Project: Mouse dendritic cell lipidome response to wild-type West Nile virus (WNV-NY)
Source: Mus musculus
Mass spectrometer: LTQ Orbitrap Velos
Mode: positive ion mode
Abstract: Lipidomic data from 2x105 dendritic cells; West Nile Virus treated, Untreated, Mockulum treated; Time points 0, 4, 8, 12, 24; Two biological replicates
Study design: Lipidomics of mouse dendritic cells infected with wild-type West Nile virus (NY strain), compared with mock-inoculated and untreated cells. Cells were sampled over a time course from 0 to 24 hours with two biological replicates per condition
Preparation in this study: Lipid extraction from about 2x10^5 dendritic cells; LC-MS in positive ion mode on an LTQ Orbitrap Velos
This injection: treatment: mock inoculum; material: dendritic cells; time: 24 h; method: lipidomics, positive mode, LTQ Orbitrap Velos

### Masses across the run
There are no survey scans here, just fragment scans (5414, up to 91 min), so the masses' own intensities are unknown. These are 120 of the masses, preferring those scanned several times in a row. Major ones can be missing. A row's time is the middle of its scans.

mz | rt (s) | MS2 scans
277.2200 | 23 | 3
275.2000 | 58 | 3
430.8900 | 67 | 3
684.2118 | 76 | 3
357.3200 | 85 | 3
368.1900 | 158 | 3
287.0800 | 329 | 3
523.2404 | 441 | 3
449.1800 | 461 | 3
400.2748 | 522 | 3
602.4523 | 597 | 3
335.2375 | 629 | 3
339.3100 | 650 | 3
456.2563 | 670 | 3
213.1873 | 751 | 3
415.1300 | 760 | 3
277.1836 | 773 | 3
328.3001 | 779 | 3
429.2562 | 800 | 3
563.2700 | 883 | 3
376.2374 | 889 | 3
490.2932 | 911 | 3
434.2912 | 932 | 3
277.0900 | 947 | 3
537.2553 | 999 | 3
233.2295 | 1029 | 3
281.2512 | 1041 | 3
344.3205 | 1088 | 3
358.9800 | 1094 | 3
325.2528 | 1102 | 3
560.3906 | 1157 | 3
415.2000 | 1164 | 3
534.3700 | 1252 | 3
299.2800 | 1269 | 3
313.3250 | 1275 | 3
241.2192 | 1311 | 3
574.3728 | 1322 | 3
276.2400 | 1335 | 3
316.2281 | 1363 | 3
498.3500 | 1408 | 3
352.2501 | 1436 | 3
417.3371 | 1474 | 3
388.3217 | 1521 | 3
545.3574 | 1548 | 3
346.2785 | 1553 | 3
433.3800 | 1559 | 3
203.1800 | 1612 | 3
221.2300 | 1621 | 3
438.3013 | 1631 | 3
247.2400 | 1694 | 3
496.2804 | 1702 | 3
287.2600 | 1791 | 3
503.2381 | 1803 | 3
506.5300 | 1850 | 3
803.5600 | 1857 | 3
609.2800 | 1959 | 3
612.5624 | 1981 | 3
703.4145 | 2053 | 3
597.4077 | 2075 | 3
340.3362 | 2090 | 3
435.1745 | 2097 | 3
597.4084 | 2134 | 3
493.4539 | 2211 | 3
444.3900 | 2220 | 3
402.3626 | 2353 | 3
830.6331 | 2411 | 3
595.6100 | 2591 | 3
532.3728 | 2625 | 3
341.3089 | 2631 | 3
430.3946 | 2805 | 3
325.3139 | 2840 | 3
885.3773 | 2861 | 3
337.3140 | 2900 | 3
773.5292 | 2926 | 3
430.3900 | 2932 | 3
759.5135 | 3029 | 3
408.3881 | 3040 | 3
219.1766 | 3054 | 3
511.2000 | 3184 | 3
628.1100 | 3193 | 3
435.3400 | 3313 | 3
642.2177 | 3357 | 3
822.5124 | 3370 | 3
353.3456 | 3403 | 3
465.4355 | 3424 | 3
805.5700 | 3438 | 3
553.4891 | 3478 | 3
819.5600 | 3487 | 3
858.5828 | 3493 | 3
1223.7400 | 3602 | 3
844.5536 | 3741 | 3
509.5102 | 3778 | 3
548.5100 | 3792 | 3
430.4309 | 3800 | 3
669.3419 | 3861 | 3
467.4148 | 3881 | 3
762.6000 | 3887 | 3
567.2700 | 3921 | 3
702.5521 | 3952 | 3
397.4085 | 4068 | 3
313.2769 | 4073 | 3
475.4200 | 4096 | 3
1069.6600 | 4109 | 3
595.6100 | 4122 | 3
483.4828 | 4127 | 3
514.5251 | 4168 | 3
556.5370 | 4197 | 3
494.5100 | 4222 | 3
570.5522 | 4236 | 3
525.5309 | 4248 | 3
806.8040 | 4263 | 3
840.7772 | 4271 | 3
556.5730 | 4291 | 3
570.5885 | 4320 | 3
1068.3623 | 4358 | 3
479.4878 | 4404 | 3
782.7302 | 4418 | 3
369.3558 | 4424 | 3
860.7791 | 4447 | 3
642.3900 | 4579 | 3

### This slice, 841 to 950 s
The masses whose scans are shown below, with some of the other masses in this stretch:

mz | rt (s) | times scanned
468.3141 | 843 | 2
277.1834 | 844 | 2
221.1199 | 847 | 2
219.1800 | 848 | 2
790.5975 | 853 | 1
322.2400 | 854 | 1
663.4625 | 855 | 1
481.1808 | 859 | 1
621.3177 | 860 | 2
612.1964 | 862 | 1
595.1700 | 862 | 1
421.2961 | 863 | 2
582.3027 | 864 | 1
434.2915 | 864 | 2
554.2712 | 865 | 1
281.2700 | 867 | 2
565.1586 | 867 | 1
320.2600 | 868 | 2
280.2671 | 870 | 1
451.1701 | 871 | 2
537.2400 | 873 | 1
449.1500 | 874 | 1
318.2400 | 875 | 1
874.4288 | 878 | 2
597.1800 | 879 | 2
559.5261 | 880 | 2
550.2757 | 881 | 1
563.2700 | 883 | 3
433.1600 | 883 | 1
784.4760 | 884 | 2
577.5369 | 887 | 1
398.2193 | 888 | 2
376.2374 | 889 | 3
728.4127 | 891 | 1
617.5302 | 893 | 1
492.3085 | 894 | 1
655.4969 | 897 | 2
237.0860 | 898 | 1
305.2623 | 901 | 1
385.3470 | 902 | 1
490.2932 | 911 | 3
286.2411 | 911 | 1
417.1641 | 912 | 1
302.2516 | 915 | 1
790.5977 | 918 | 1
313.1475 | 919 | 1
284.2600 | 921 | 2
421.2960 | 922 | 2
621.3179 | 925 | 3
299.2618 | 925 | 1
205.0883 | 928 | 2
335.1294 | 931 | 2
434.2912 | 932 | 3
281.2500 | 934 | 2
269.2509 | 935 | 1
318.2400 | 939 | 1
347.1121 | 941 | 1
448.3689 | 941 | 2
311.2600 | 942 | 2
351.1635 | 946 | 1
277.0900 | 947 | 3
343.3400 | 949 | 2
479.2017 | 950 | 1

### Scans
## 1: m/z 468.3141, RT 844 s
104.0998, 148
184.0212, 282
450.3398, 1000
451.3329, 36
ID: Composition C22H47NO7P+; not identified further. This scan alone may not settle the call. Much of the strong signal is not assigned to this ion.

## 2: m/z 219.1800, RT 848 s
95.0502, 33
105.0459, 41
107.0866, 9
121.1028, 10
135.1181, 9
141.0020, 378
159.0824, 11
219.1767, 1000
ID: No confident formula. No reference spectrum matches.

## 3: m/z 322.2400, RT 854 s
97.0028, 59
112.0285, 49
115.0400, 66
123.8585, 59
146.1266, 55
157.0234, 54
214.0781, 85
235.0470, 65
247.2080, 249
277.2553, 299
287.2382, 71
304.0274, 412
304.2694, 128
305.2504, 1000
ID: Neutral losses: C2H5NO2 to 247.2080. Ion formula probably C19H32NO3+.

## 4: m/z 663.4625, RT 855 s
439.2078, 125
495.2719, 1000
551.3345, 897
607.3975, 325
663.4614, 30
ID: [M+H]+ of C42H63O4P, probably Tris(2,4-di-tert-butylphenyl)phosphate, CC(C)(C)c1ccc(OP(=O)(Oc2ccc(C(C)(C)C)cc2C(C)(C)C)Oc2ccc(C(C)(C)C)cc2C(C)(C)C)c(C(C)(C)C)c1.
Possible structures for C42H63O4P [M+H]+ (probability): 0.80 Tris(2,4-di-tert-butylphenyl)phosphate, CC(C)(C)c1ccc(OP(=O)(Oc2ccc(C(C)(C)C)cc2C(C)(C)C)Oc2ccc(C(C)(C)C)cc2C(C)(C)C)c(C(C)(C)C)c1; 0.04 tris(3,5-ditert-butylphenyl) phosphate, CC(C)(C)c1cc(OP(=O)(Oc2cc(C(C)(C)C)cc(C(C)(C)C)c2)Oc2cc(C(C)(C)C)cc(C(C)(C)C)c2)cc(C(C)(C)C)c1; 0.16 other

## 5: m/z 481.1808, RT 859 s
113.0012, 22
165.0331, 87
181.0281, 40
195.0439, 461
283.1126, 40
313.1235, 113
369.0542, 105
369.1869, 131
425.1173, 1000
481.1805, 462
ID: Ranked ion formulas (unconfirmed): C24H30N2NaO5S+ 0.20. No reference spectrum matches.

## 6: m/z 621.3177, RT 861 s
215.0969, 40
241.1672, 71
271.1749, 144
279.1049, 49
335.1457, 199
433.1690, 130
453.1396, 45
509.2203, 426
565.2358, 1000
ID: Composition C33H51O7P2+; not identified further. This scan alone may not settle the call.

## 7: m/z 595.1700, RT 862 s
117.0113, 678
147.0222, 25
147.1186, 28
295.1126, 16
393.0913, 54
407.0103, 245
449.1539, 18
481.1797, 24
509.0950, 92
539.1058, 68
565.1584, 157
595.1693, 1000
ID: Ranked ion formulas (unconfirmed): C20H36O18P+ 0.08. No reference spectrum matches.

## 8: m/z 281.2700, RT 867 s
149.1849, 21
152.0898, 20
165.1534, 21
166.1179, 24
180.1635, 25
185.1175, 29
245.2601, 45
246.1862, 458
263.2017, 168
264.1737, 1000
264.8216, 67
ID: Ion formula probably C18H34NO+. The selected precursor is its M+1 isotope peak.

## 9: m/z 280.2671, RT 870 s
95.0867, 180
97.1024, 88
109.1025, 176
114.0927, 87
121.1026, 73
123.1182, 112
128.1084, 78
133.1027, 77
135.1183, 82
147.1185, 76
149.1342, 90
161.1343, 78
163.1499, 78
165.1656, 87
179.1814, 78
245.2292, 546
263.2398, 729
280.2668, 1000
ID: Ion C18H34NO+, likely [M+H]+ of C18H33NO; structure open.

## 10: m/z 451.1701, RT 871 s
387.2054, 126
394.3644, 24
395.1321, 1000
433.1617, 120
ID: Neutral losses: H2O to 433.1617. Ranked ion formulas (unconfirmed): C23H28N2NaO4S+ 0.08. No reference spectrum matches.

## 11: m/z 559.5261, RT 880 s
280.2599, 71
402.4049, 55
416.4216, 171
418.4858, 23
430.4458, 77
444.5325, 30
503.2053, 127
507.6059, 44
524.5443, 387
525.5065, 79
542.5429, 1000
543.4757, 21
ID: Ion formula probably C36H67N2O2+. This scan alone may not settle the call. Much of the strong signal is not assigned to this ion.

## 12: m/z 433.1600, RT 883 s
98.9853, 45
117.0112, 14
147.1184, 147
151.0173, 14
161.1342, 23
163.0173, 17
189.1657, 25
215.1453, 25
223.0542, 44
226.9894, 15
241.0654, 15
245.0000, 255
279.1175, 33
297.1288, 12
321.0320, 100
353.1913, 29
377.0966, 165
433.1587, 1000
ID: Small ions: 161.1342 C12H17+, 147.1184 C11H15+. No confident formula. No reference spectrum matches.

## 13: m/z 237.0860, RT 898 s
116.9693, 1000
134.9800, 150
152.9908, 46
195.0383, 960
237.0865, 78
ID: Reads as calcium adduct ion (CaC8H21O3S+).

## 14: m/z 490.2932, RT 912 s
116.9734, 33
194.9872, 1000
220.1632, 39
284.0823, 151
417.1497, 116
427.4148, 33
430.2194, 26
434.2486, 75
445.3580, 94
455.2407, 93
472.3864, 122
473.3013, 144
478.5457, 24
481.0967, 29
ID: Ranked ion formulas (unconfirmed): C22H46NNaO7P+ 0.09. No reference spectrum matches.

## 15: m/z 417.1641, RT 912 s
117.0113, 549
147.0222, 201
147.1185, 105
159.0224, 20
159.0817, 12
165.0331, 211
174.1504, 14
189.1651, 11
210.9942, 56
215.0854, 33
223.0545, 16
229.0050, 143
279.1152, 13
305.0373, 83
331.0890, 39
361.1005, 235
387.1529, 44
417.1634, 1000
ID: Tentatively CC(C)(C)c1ccc(OP2OCC3(COP(O)OC3)CO2)c(C(C)(C)C)c1 or a related isomer (C19H30O6P2, [M+H]+).
Possible structures for C19H30O6P2 [M+H]+ (probability): 0.35 CC(C)(C)c1ccc(OP2OCC3(COP(O)OC3)CO2)c(C(C)(C)C)c1; 0.03 CC(C)(C)c1cccc(C(C)(C)C)c1OP1OCC2(COP(O)OC2)CO1 (in silico); 0.62 other

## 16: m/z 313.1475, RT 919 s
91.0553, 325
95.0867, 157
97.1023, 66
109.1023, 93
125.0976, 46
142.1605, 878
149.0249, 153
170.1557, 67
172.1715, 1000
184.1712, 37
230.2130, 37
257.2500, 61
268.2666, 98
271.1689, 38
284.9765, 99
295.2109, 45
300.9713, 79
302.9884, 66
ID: Ion formula probably C19H21O4+.

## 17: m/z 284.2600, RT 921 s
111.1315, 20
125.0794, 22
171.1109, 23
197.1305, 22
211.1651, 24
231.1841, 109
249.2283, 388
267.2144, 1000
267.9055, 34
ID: Composition C17H34NO2+; not identified further. This scan alone may not settle the call. Much of the strong signal is not assigned to this ion.

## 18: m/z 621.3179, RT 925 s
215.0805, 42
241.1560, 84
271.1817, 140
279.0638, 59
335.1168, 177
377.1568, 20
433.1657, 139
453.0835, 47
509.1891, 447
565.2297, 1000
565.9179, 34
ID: Composition C33H51O7P2+; not identified further. This scan alone may not settle the call.

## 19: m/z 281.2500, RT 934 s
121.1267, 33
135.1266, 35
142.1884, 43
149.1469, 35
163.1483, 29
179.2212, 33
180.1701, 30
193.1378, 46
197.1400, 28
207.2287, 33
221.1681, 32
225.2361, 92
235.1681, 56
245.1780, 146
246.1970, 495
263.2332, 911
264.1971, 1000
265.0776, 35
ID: Composition C18H33O2+; not identified further. This scan alone may not settle the call. Much of the strong signal is not assigned to this ion.

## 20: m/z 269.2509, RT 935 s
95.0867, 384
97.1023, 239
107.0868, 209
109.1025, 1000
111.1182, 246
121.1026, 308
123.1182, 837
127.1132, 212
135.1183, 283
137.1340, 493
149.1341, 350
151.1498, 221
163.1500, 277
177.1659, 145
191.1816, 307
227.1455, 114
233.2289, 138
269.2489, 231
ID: Ion C17H33O2+, likely [M+H]+ of C17H32O2; structure open.

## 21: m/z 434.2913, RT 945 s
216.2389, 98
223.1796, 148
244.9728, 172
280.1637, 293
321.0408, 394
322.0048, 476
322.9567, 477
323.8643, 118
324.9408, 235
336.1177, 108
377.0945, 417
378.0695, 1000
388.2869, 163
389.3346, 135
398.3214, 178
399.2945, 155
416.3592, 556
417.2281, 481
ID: Neutral losses: CH2O2 to 388.2869. No confident formula. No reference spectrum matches.

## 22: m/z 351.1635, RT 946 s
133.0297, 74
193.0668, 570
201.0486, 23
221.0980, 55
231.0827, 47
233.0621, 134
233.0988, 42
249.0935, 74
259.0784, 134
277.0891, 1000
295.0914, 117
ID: Ranked ion formulas (unconfirmed): C22H23O4+ 0.33. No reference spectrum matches.

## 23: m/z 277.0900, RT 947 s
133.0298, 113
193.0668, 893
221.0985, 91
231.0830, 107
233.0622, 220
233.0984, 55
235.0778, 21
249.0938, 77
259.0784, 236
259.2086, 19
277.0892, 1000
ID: Ion formula probably C18H13O3+.

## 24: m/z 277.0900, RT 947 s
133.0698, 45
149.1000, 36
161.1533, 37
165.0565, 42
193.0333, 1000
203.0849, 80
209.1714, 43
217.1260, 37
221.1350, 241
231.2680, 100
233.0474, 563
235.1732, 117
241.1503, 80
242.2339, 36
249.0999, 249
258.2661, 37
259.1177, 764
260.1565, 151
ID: Ion formula probably C18H13O3+. This scan alone may not settle the call. Much of the strong signal is not assigned to this ion.

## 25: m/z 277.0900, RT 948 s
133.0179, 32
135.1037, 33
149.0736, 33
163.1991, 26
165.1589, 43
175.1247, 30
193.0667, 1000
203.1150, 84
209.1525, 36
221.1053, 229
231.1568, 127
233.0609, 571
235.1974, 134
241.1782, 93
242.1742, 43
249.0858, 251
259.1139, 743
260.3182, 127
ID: Ion formula probably C18H13O3+. This scan alone may not settle the call. Much of the strong signal is not assigned to this ion.

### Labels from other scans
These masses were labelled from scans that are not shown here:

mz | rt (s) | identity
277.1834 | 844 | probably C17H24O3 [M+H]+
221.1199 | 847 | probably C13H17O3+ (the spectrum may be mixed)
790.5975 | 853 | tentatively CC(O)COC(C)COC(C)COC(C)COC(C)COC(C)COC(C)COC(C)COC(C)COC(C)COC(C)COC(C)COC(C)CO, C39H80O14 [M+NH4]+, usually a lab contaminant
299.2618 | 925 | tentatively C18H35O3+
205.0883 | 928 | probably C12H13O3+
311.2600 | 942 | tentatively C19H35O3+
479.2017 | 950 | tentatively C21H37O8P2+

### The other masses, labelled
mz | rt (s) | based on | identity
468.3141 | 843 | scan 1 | probably C22H47NO7P+ (the spectrum may be mixed)
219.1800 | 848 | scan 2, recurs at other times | unknown (perhaps background, or a peak's tail)
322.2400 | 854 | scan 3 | tentatively C19H32NO3+
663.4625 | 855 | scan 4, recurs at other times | likely Tris(2,4-di-tert-butylphenyl)phosphate, C42H63O4P [M+H]+, usually a lab contaminant (perhaps background, or a peak's tail)
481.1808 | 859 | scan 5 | unknown
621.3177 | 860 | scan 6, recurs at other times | probably C33H51O7P2+ (perhaps background, or a peak's tail)
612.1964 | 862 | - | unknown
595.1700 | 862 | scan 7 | unknown
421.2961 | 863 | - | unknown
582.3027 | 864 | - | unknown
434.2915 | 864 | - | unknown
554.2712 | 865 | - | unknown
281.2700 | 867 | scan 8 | perhaps an isotope peak of C18H34NO+
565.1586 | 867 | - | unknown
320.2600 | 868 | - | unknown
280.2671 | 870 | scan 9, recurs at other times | probably C18H33NO [M+H]+ (perhaps background, or a peak's tail)
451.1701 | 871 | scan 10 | unknown
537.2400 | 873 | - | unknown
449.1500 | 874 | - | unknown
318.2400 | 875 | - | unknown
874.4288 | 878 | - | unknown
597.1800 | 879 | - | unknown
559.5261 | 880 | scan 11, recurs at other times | tentatively C36H67N2O2+ (the spectrum may be mixed) (perhaps background, or a peak's tail)
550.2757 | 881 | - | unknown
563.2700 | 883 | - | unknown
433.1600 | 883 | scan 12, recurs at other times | unknown (perhaps background, or a peak's tail)
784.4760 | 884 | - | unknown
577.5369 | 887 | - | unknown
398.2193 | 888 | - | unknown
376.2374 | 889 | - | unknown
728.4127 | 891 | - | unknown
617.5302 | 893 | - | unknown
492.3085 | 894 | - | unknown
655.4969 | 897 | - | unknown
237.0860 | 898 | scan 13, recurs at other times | probably a calcium adduct ion (perhaps background, or a peak's tail)
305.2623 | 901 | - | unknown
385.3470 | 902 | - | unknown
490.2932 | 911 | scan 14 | unknown
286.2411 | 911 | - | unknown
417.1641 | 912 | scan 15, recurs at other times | tentatively CC(C)(C)c1ccc(OP2OCC3(COP(O)OC3)CO2)c(C(C)(C)C)c1 or an isomer, C19H30O6P2 [M+H]+, usually a lab contaminant (perhaps background, or a peak's tail)
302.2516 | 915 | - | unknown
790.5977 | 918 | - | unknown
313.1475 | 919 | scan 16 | tentatively C19H21O4+
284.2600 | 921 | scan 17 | probably C17H34NO2+ (the spectrum may be mixed)
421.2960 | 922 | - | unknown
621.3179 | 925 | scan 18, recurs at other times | probably C33H51O7P2+ (perhaps background, or a peak's tail)
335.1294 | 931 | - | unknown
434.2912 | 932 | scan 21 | unknown
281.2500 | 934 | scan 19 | probably C18H33O2+ (the spectrum may be mixed)
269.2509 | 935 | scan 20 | probably C17H32O2 [M+H]+
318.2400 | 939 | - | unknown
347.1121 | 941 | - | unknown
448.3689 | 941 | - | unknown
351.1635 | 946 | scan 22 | unknown
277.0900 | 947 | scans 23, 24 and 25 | tentatively C18H13O3+
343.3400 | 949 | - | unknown